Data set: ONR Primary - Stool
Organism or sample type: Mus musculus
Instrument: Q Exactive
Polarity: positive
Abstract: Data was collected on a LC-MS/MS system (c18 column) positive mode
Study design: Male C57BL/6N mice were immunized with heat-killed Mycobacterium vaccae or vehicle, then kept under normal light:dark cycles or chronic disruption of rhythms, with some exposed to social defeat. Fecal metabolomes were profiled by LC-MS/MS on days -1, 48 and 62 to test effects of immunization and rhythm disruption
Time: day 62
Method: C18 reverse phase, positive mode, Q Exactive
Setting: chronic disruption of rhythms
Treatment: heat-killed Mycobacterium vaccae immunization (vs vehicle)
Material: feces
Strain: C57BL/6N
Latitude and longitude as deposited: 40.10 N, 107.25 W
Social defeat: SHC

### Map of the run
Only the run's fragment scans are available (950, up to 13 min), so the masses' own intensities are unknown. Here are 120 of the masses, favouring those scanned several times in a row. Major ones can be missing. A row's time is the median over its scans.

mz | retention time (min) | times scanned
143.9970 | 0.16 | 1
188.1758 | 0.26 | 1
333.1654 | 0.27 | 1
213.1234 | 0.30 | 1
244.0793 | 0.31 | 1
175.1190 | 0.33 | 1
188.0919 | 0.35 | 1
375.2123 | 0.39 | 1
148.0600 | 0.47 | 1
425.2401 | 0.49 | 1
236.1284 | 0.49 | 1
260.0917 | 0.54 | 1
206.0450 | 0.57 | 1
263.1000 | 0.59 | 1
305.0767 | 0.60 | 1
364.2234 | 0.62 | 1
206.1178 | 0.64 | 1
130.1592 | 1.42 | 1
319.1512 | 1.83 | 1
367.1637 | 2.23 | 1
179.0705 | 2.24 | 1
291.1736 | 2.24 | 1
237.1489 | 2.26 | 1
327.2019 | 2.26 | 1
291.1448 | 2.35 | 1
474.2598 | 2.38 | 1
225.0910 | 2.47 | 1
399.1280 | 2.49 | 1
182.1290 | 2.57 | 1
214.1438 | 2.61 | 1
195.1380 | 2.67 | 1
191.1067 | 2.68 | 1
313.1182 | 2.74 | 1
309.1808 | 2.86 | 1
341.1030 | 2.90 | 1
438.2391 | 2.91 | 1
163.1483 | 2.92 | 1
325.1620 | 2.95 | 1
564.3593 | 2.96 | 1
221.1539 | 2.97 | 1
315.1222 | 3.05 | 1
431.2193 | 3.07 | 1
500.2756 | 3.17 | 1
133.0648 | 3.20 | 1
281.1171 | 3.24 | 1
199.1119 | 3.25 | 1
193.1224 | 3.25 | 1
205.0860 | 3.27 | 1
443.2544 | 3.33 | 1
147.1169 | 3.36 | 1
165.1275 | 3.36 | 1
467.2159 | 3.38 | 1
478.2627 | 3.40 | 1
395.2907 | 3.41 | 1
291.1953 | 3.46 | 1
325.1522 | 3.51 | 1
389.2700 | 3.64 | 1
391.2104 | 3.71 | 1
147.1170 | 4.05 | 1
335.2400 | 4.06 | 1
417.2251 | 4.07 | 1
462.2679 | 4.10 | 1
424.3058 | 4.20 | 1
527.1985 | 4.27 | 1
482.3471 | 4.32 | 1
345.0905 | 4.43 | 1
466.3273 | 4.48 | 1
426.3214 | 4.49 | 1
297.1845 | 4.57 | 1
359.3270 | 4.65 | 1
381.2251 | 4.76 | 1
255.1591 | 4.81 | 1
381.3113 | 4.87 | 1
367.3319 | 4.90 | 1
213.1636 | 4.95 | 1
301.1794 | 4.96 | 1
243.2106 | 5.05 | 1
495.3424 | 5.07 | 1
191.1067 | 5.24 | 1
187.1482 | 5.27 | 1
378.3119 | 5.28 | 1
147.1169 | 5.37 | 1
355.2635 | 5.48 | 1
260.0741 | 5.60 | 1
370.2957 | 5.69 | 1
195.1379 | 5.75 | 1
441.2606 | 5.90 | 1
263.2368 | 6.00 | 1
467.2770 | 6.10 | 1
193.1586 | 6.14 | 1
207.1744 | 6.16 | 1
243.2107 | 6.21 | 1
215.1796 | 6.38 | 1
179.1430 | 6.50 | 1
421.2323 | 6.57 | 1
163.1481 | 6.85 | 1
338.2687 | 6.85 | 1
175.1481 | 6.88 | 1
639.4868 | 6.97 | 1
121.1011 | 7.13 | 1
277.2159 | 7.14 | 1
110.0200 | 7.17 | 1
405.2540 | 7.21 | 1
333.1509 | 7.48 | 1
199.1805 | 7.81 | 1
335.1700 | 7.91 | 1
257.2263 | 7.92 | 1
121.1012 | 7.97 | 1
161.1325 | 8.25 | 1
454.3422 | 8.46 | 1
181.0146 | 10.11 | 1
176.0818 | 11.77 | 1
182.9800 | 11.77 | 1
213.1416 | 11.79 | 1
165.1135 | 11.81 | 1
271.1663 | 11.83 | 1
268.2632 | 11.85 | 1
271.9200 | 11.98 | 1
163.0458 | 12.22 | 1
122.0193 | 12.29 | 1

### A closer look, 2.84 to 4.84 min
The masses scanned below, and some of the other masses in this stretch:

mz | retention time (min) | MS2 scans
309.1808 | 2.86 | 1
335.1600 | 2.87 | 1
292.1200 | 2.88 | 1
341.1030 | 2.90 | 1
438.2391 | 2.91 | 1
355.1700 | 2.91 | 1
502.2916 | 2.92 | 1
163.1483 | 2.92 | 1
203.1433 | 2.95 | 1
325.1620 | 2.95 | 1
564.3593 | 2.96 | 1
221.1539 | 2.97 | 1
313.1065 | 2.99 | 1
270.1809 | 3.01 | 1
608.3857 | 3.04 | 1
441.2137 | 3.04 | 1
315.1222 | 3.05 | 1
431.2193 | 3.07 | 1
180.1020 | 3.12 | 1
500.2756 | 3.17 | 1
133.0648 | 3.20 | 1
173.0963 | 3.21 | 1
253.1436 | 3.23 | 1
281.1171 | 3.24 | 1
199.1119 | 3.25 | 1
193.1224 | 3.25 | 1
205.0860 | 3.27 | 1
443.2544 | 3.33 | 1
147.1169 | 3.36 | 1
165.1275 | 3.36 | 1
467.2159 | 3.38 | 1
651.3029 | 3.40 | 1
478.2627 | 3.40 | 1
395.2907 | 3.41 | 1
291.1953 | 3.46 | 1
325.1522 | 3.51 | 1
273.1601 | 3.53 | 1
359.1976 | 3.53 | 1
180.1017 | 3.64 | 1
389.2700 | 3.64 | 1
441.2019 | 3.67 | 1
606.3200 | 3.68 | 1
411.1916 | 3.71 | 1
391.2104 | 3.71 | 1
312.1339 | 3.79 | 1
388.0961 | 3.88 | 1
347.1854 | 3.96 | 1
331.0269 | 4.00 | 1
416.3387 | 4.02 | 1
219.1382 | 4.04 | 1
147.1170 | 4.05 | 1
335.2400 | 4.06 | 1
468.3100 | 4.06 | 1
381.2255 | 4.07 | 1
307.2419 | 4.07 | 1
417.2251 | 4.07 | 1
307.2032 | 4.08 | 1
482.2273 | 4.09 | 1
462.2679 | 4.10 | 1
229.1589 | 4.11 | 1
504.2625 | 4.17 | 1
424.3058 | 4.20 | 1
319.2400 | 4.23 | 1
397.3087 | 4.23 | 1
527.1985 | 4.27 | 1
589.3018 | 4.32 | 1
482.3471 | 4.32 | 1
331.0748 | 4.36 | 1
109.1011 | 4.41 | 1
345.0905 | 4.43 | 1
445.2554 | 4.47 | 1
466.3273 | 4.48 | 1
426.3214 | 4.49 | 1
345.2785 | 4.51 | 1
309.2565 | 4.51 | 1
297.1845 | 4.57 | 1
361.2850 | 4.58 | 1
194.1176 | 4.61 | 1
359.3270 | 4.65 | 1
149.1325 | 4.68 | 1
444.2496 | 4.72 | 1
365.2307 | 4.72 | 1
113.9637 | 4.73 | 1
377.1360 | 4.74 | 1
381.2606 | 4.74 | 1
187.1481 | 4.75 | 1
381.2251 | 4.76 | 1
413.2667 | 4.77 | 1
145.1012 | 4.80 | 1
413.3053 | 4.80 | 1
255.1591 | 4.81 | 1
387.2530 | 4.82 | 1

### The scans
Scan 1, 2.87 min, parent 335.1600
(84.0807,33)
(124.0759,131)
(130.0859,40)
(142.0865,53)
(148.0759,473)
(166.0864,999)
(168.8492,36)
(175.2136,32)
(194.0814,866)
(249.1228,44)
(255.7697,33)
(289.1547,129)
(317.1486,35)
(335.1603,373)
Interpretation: Composition C17H23N2O5+; not identified further. Confidence 0.97.
Assigned peaks:
335.1603 precursor
289.1547 C16H21N2O3+ (CH2O2 lost)
249.1228 C13H17N2O3+ (C4H6O2 lost)
194.0814 C10H12NO3+
166.0864 C9H12NO2+
148.0759 C9H10NO+
142.0865 C7H12NO2+
124.0759 C7H10NO+

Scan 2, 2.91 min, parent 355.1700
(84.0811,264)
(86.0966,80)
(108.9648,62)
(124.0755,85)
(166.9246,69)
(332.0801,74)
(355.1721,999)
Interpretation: Low-mass fragments fit 124.0755 C7H10NO+, 86.0966 C5H12N+, 84.0811 C5H10N+. Formula: undetermined. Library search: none.

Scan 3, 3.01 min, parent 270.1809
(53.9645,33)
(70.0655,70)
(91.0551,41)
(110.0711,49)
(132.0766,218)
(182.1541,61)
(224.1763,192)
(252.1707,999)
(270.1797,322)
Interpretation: C13H24N3O3+; most likely C13H23N3O3 as [M+H]+. No structure assigned. Confidence 0.84.
Assigned peaks:
270.1797 precursor
252.1707 C13H22N3O2+ (H2O lost)
224.1763 C12H22N3O+ (CH2O2 lost)
182.1541 C11H20NO+ (C2H4N2O2 lost)
132.0766 C4H10N3O2+
110.0711 C5H8N3+
91.0551 C7H7+
70.0655 C4H8N+

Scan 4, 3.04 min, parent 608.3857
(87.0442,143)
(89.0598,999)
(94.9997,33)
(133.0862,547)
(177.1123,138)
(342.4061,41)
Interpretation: [M+NH4]+ of C26H54O14: HO-PEG13-OH, OCCOCCOCCOCCOCCOCCOCCOCCOCCOCCOCCOCCOCCO. Confidence 0.97.
Assigned peaks:
177.1123 C8H17O4+ (piece *CCOCCOCCOCCO)
133.0862 C6H13O3+ (piece *CCOCCOCCO)
89.0598 C4H9O2+ (piece *CCOCCO)
87.0442 C4H7O2+
Ranked candidates for C26H54O14 [M+NH4]+:
HO-PEG13-OH, OCCOCCOCCOCCOCCOCCOCCOCCOCCOCCOCCOCCOCCO (0.97)
none of these (0.03)

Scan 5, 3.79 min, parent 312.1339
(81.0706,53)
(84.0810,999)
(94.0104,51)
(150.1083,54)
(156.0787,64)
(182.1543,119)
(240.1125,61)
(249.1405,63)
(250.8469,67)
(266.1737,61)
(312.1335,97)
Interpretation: Best ion formula, uncertain: C17H18N3O3+. Confidence 0.82.
Assigned peaks:
312.1335 precursor
240.1125 C14H14N3O+ (C3H4O2 lost)
84.0810 C5H10N+
81.0706 C6H9+

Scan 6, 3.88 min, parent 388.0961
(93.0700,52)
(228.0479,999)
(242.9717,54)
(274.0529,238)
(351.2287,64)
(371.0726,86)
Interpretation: Best ion formula, uncertain: C18H18N3O5S+. Confidence 0.69.
Assigned peaks:
274.0529 C14H12NO3S+
228.0479 C13H10NOS+
93.0700 C7H9+

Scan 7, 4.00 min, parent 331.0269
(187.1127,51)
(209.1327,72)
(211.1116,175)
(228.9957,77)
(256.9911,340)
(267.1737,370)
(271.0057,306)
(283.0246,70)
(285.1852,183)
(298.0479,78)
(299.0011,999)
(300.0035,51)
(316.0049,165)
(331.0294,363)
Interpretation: Neutral losses: CH4O to 299.0011, C2H4O2 to 271.0057. Formula: undetermined. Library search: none.

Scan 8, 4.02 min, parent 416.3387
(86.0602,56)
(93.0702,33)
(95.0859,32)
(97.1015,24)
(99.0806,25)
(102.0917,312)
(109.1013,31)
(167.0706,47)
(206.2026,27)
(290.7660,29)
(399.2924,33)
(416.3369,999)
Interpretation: Best ion formula, uncertain: C23H46NO5+. This scan alone may not settle the call. Confidence 0.67.
Assigned peaks:
416.3369 precursor
167.0706 C9H11O3+
109.1013 C8H13+
102.0917 C5H12NO+
99.0806 C6H11O+
97.1015 C7H13+
95.0859 C7H11+
93.0702 C7H9+
86.0602 C4H8NO+

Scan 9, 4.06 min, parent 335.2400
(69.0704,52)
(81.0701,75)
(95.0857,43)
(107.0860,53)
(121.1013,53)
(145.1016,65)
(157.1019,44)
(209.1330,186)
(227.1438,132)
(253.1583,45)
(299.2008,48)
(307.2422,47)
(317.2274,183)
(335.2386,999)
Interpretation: Low-mass fragments fit 145.1016 C11H13+, 121.1013 C9H13+, 107.0860 C8H11+, 95.0857 C7H11+, 81.0701 C6H9+, 69.0704 C5H9+. Formula: undetermined. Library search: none.

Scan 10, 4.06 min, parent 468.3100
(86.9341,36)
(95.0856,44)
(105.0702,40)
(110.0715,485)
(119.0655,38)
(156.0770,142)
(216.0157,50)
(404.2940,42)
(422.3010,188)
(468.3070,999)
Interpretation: Low-mass fragments fit 156.0770 C6H10N3O2+, 110.0715 C5H8N3+, 105.0702 C8H9+, 95.0856 C7H11+. Formula: undetermined. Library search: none.

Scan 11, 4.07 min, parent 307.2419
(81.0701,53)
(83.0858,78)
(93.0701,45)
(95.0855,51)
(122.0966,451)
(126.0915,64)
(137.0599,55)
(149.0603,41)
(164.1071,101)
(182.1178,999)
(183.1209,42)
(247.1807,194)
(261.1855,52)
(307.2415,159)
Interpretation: Best ion formula, uncertain: C23H31+. Possibly formed in the source. Much of the strong signal is not assigned to this ion.

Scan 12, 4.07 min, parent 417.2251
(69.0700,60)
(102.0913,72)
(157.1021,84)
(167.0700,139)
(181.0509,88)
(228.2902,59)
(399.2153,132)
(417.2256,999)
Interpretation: Best ion formula, uncertain: C22H34NaO6+. Confidence 0.70.
Assigned peaks:
417.2256 precursor
399.2153 C22H32NaO5+ (H2O lost)
167.0700 C9H11O3+
157.1021 C12H13+
69.0700 C5H9+

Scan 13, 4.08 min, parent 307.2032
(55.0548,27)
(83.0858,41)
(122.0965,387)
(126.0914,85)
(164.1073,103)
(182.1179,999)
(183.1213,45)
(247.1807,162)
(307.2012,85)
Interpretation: Best ion formula, uncertain: C17H27N2O3+. Confidence 0.51.
Assigned peaks:
307.2012 precursor
247.1807 C15H23N2O+ (C2H4O2 lost)
182.1179 C10H16NO2+
164.1073 C10H14NO+
126.0914 C7H12NO+
122.0965 C8H12N+
83.0858 C6H11+

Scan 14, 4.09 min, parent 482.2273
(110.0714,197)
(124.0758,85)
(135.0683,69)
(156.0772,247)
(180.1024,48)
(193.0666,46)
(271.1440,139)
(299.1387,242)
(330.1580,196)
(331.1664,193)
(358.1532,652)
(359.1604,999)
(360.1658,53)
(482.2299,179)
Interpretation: Best ion formula, uncertain: C26H32N3O6+. This scan alone may not settle the call. Confidence 0.76.
Assigned peaks:
482.2299 precursor
359.1604 C19H23N2O5+
358.1532 C19H22N2O5+•
331.1664 C18H23N2O4+
330.1580 C18H22N2O4+•
299.1387 C17H19N2O3+
271.1440 C16H19N2O2+
180.1024 C10H14NO2+
156.0772 C6H10N3O2+
124.0758 C7H10NO+
110.0714 C5H8N3+

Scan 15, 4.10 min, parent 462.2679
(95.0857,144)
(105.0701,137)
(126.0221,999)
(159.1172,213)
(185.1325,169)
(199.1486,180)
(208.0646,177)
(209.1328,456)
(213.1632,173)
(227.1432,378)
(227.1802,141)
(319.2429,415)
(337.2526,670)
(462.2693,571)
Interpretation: Best ion formula, uncertain: C26H40NO4S+. Confidence 0.64.
Assigned peaks:
462.2693 precursor
337.2526 C24H33O+
319.2429 C24H31+
227.1802 C17H23+
227.1432 C16H19O+
213.1632 C16H21+
209.1328 C16H17+
208.0646 C7H14NO4S+
199.1486 C15H19+
185.1325 C14H17+
159.1172 C12H15+
126.0221 C2H8NO3S+
105.0701 C8H9+
95.0857 C7H11+

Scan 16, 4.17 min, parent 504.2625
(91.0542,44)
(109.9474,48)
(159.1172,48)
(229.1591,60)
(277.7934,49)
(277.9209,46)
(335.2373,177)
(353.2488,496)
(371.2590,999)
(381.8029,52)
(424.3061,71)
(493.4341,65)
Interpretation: Composition C24H42NO8S+; not identified further. This scan alone may not settle the call.

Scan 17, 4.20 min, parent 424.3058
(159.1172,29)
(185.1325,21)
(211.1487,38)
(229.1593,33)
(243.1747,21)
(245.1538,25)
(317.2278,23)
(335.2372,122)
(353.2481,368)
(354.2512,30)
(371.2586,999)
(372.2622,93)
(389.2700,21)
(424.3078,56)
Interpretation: Likely 3-Dehydrocholic acid, CC(CCC(=O)O)C1CCC2C3C(O)CC4CC(=O)CCC4(C)C3CC(O)C12C or a close isomer (C24H38O5, [M+NH4]+). Confidence 0.88. Class: Steroids and steroid derivatives.
Assigned peaks:
424.3078 precursor
371.2586 C24H35O3+ (2 H2O + NH3 lost)
353.2481 C24H33O2+
335.2372 C24H31O+
Ranked candidates for C24H38O5 [M+NH4]+:
3-Dehydrocholic acid, CC(CCC(=O)O)C1CCC2C3C(O)CC4CC(=O)CCC4(C)C3CC(O)C12C (0.39)
none of these (0.61)

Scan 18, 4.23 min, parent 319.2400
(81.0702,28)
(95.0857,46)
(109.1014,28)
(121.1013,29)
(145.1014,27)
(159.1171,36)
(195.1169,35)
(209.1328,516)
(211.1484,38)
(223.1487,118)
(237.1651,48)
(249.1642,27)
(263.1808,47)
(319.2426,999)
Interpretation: Low-mass fragments fit 159.1171 C12H15+, 145.1014 C11H13+, 121.1013 C9H13+, 109.1014 C8H13+, 95.0857 C7H11+, 81.0702 C6H9+. Formula: undetermined. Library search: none.

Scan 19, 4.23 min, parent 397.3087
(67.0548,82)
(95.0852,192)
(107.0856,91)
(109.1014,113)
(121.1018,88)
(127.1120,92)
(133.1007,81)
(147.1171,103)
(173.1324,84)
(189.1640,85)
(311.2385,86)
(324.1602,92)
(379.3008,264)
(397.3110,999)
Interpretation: Tentatively Calcitetrol, C=C1C(=CC=C2CCCC3(C)C2CCC3C(C)CCC(O)C(C)(C)O)CC(O)CC1O (C27H44O4, [M+H-2H2O]+). Confidence 0.53. Class: Steroids and steroid derivatives. This scan alone may not settle the call.
Assigned peaks:
397.3110 precursor
379.3008 C27H39O+ (H2O lost)
311.2385 C22H31O+ (C5H10O lost)
189.1640 C14H21+
173.1324 C13H17+
147.1171 C11H15+
133.1007 C10H13+
127.1120 C8H15O+
121.1018 C9H13+
109.1014 C8H13+
107.0856 C8H11+
95.0852 C7H11+
67.0548 C5H7+
Ranked candidates:
Calcitetrol, C=C1C(=CC=C2CCCC3(C)C2CCC3C(C)CCC(O)C(C)(C)O)CC(O)CC1O as [M+H-2H2O]+ (0.53)
CC(CCC(=O)C(C)(C)O)C1CCC2C3=CC=C4CC(O)CCC4(C)C3CCC21C as [M+H-H2O]+ (0.06)
C=C1CCC(O)CC1=CC=C1CCCC2(C)C(C(C)CC=CC(C)(C)O)=CCC12 as [M+H]+ (0.03)
C=C1CCC(O)CC1=CC=C1CCCC2(C)C1CCC2C(C)C=CC(=O)C(C)C as [M+H]+ (0.03)
none of these (0.35)

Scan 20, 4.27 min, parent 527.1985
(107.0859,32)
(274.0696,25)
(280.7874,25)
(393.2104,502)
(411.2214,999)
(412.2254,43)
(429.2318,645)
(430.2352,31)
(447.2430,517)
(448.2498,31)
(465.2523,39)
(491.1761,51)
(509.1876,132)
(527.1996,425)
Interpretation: Neutral losses: H2O to 509.1876, SO3 to 447.2430. Formula candidates: C23H35N4O6S2+ 0.09. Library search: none.

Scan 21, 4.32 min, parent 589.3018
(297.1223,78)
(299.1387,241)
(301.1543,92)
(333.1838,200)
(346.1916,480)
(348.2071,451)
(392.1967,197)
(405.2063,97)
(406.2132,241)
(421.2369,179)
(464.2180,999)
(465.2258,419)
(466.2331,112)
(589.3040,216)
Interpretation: C33H41N4O6+; most likely C33H40N4O6 as [M+H]+. No structure assigned. Confidence 0.83. Class: Tetrapyrroles and derivatives.
Assigned peaks:
589.3040 precursor
466.2331 C26H32N3O5+
465.2258 C26H31N3O5+•
464.2180 C26H30N3O5+
421.2369 C27H33O4+
406.2132 C24H28N3O3+
405.2063 C26H29O4+
392.1967 C23H26N3O3+
348.2071 C22H26N3O+
346.1916 C22H24N3O+
333.1838 C21H23N3O+•
301.1543 C17H21N2O3+
299.1387 C17H19N2O3+
Ranked candidates for C33H40N4O6 [M+H]+:
CC=C1C(=CC2=NC(=Cc3[nH]c(CC4NC(=O)C(CC)=C4C)c(C)c3CCC(=O)O)C(CCC(=O)O)=C2C)NC(=O)C1C (in silico) (0.10)
none of these (0.90)

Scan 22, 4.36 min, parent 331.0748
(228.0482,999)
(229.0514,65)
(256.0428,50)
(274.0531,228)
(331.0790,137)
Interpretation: Best ion formula, uncertain: C16H15N2O4S+. Confidence 0.70. Class: Carboxylic acids and derivatives.
Assigned peaks:
331.0790 precursor
274.0531 C14H12NO3S+ (C2H3NO lost)
256.0428 C14H10NO2S+ (C2H5NO2 lost)
228.0482 C13H10NOS+
Ranked candidates for C16H14N2O4S [M+H]+:
CC(C(=O)NCC(=O)O)c1ccc2oc(-c3cccs3)nc2c1 (in silico) (0.12)
none of these (0.88)

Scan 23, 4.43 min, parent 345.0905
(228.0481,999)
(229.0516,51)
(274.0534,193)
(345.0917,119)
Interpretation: Formula candidates: C17H17N2O4S+ 0.82. If right, neutral C17H16N2O4S, [M+H]+. Under C17H17N2O4S+: assigned product ions: 274.0534 C14H12NO3S+, 228.0481 C13H10NOS+. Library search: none.

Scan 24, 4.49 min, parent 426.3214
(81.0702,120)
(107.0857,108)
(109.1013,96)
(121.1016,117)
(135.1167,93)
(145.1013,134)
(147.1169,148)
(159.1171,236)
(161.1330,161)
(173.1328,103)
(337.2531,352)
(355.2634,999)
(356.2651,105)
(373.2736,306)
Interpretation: [M+NH4]+ of C24H40O5, probably Muricholic acid, CC(CCC(=O)O)C1CCC2C3C(O)C(O)C4CC(O)CCC4(C)C3CCC12C. Confidence 0.73. Class: Steroids and steroid derivatives.
Assigned peaks:
373.2736 C24H37O3+ (2 H2O + NH3 lost)
355.2634 C24H35O2+
337.2531 C24H33O+
173.1328 C13H17+
161.1330 C12H17+
159.1171 C12H15+
147.1169 C11H15+
145.1013 C11H13+
135.1167 C10H15+
121.1016 C9H13+
109.1013 C8H13+
107.0857 C8H11+
81.0702 C6H9+
Ranked candidates for C24H40O5 [M+NH4]+:
Muricholic acid, CC(CCC(=O)O)C1CCC2C3C(O)C(O)C4CC(O)CCC4(C)C3CCC12C (0.73)
CC(CCC(=O)O)C1CCC2C3C(O)CC4CC(O)CCC4(C)C3C(O)CC12C (0.05)
none of these (0.22)

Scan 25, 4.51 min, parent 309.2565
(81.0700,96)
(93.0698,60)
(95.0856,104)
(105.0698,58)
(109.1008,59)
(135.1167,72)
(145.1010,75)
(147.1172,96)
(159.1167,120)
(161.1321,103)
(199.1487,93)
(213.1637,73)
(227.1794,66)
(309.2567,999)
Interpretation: Best ion formula, uncertain: C23H33+. This ion alone may not settle the call. Confidence 0.86.
Assigned peaks:
309.2567 precursor
227.1794 C17H23+ (C6H10 lost)
213.1637 C16H21+ (C7H12 lost)
199.1487 C15H19+
161.1321 C12H17+
159.1167 C12H15+
147.1172 C11H15+
145.1010 C11H13+
135.1167 C10H15+
109.1008 C8H13+
105.0698 C8H9+
95.0856 C7H11+
93.0698 C7H9+
81.0700 C6H9+

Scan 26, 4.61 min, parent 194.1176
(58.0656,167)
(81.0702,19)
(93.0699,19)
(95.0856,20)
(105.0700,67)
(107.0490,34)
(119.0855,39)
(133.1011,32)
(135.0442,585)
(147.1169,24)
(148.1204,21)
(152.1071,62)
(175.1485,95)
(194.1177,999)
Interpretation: Tentatively (4-carboxyphenyl)methyl-trimethylazanium, C[N+](C)(C)Cc1ccc(C(=O)O)cc1 (C11H16NO2, [M]+). Confidence 0.54.
Assigned peaks:
194.1177 precursor
152.1071 C9H14NO+ (C2H2O lost)
135.0442 C8H7O2+ (C3H9N lost)
133.1011 C10H13+ (CH3NO2 lost)
119.0855 C9H11+ (C2H5NO2 lost)
107.0490 C7H7O+ (C4H9NO lost)
105.0700 C8H9+ (C3H7NO2 lost)
58.0656 C3H8N+
Ranked candidates for C11H16NO2 [M]+:
(4-carboxyphenyl)methyl-trimethylazanium, C[N+](C)(C)Cc1ccc(C(=O)O)cc1 (0.54)
(3-carboxyphenyl)methyl-trimethylazanium, C[N+](C)(C)Cc1cccc(C(=O)O)c1 (0.06)
none of these (0.40)

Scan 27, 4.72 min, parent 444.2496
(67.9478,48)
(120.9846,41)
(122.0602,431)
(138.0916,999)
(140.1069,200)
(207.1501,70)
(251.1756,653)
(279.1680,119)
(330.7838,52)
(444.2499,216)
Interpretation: Formula candidates: C24H34N3O5+ 0.70. If right, neutral C24H33N3O5, [M+H]+. Under C24H34N3O5+: peaks explained: 251.1756 C14H23N2O2+, 207.1501 C12H19N2O+, 140.1069 C8H14NO+, 138.0916 C8H12NO+, 122.0602 C7H8NO+. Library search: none.

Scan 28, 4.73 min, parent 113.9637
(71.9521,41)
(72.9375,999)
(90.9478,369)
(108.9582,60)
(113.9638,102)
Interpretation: Likely iron adduct ion: FeC2H4NO+. Confidence 0.96.

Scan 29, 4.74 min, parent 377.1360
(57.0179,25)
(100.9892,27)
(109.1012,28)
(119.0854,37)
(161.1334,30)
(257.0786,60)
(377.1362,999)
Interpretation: C21H22NaO5+; most likely C21H22O5 as [M+Na]+. No structure assigned. Confidence 0.85.
Assigned peaks:
377.1362 precursor
257.0786 C13H14NaO4+
161.1334 C12H17+
119.0854 C9H11+
109.1012 C8H13+
Ranked candidates for C21H22O5 [M+Na]+:
isoxanthohumol, COc1cc(O)c(CC=C(C)C)c2c1C(=O)CC(c1ccc(O)cc1)O2 (0.30)
none of these (0.70)

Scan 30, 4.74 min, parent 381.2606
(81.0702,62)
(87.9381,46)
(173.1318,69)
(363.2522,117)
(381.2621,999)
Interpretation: Best ion formula, uncertain: C20H38NaO5+. This scan alone may not settle the call. Confidence 0.71.
Assigned peaks:
381.2621 precursor
363.2522 C20H36NaO4+ (H2O lost)
173.1318 C13H17+
81.0702 C6H9+

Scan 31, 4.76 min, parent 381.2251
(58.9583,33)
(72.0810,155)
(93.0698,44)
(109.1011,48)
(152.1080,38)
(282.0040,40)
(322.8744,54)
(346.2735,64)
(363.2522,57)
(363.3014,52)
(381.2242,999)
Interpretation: Low-mass fragments fit 109.1011 C8H13+, 93.0698 C7H9+, 72.0810 C4H10N+. Formula: undetermined. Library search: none.

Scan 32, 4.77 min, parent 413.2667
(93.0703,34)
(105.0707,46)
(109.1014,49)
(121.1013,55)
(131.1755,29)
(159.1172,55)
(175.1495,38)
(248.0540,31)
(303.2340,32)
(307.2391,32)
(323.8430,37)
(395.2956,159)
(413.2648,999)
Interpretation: Best ion formula, uncertain: C24H38NaO4+. This scan alone may not settle the call.

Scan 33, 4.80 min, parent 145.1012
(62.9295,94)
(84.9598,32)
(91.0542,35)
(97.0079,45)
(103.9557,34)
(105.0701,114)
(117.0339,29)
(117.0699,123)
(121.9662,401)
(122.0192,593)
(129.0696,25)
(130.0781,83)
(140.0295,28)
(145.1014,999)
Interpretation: Composition C11H13+; not identified further. This scan alone may not settle the call.

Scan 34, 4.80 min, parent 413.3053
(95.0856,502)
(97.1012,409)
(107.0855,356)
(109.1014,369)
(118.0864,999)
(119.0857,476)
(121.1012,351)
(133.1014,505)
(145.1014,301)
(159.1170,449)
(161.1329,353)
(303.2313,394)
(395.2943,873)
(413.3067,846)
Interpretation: Composition C27H41O3+; not identified further. Confidence 0.92. Class: Steroids and steroid derivatives.
Assigned peaks:
413.3067 precursor
395.2943 C27H39O2+ (H2O lost)
303.2313 C20H31O2+
161.1329 C12H17+
159.1170 C12H15+
145.1014 C11H13+
133.1014 C10H13+
121.1012 C9H13+
119.0857 C9H11+
109.1014 C8H13+
107.0855 C8H11+
97.1012 C7H13+
95.0856 C7H11+
Ranked candidates for C27H40O3 [M+H]+:
Calcipotriol, C=C1C(=CC=C2CCCC3(C)C2CCC3C(C)C=CC(O)C2CC2)CC(O)CC1O (0.10)
none of these (0.90)

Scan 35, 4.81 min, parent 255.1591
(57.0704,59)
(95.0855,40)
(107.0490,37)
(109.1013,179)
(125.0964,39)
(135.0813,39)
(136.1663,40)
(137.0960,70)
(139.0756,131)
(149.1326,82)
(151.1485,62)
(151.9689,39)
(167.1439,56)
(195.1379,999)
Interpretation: C14H23O4+; most likely C14H22O4 as [M+H]+. No structure assigned. Confidence 0.89.
Assigned peaks:
195.1379 C12H19O2+ (C2H4O2 lost)
167.1439 C11H19O+ (C3H4O3 lost)
151.1485 C11H19+
149.1326 C11H17+
139.0756 C8H11O2+
137.0960 C9H13O+
109.1013 C8H13+
95.0855 C7H11+
57.0704 C4H9+

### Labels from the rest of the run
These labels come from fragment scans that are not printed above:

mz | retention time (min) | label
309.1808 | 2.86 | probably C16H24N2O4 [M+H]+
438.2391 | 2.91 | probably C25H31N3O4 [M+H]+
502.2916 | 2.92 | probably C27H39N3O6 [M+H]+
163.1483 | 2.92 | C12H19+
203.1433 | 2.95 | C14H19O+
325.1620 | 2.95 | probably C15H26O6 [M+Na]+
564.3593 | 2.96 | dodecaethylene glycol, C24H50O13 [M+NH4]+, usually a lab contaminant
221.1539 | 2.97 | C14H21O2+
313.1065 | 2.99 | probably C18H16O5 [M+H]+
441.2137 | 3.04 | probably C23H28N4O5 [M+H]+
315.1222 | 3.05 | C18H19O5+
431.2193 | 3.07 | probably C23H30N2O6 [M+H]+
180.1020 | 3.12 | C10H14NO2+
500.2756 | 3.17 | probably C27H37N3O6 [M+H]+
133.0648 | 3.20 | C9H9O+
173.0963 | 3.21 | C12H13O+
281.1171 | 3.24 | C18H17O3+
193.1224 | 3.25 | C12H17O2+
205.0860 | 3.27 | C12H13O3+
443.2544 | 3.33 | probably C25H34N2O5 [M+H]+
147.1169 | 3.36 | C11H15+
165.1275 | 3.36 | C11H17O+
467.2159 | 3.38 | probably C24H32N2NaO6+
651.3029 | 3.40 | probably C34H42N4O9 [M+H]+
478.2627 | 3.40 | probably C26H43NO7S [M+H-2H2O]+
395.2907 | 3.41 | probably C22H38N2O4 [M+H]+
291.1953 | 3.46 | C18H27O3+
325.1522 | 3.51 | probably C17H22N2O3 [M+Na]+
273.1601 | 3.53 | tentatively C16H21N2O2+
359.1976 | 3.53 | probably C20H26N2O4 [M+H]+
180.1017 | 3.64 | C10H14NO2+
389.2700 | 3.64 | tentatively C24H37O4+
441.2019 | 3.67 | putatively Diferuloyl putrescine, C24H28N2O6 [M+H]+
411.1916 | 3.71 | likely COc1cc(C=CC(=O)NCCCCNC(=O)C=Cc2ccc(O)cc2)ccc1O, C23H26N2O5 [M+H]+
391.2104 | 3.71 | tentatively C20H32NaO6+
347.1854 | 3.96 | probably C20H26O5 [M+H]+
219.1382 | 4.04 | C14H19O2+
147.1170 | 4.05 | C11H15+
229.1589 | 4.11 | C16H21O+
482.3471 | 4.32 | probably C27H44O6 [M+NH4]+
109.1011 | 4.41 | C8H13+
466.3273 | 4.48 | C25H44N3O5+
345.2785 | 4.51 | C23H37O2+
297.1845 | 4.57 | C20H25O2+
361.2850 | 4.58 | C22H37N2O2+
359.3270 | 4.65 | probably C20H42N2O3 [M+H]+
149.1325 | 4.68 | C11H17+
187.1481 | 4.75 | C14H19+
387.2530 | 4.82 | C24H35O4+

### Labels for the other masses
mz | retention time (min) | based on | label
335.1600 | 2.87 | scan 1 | C17H23N2O5+
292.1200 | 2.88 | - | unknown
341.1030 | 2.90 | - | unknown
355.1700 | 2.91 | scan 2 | unknown
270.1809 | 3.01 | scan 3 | probably C13H23N3O3 [M+H]+
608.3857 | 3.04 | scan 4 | HO-PEG13-OH, C26H54O14 [M+NH4]+, usually a lab contaminant
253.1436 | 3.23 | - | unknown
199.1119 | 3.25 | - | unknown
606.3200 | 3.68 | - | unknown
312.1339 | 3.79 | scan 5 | tentatively C17H18N3O3+
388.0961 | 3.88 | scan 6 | tentatively C18H18N3O5S+
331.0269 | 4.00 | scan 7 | unknown
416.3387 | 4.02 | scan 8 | tentatively C23H46NO5+
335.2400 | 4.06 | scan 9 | unknown
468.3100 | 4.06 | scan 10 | unknown
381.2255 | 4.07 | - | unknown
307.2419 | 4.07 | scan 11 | tentatively C23H31+ (the spectrum may be mixed)
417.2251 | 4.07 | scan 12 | tentatively C22H34NaO6+
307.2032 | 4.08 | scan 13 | tentatively C17H27N2O3+
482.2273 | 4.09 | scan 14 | tentatively C26H32N3O6+
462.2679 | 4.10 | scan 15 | tentatively C26H40NO4S+
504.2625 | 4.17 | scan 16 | probably C24H42NO8S+
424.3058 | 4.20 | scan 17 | likely 3-Dehydrocholic acid or an isomer, C24H38O5 [M+NH4]+
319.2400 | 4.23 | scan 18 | unknown
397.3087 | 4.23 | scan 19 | tentatively Calcitetrol, C27H44O4 [M+H-2H2O]+
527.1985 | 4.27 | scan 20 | unknown
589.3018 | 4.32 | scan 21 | probably C33H40N4O6 [M+H]+
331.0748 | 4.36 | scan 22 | tentatively C16H15N2O4S+
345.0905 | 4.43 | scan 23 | unknown
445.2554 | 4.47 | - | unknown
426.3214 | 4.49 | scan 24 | likely Muricholic acid, C24H40O5 [M+NH4]+
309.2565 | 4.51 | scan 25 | tentatively C23H33+
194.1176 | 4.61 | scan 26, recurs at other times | tentatively (4-carboxyphenyl)methyl-trimethylazanium, C11H16NO2 [M]+, usually a lab contaminant (perhaps background, or a peak's tail)
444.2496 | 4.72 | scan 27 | unknown
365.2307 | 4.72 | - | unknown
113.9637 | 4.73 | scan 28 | probably an iron adduct ion
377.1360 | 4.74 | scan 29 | probably C21H22O5 [M+Na]+
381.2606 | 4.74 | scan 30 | tentatively C20H38NaO5+
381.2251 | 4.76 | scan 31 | unknown
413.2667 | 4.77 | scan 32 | tentatively C24H38NaO4+
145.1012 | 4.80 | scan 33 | probably C11H13+
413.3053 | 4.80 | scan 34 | C27H41O3+
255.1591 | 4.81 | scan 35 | probably C14H22O4 [M+H]+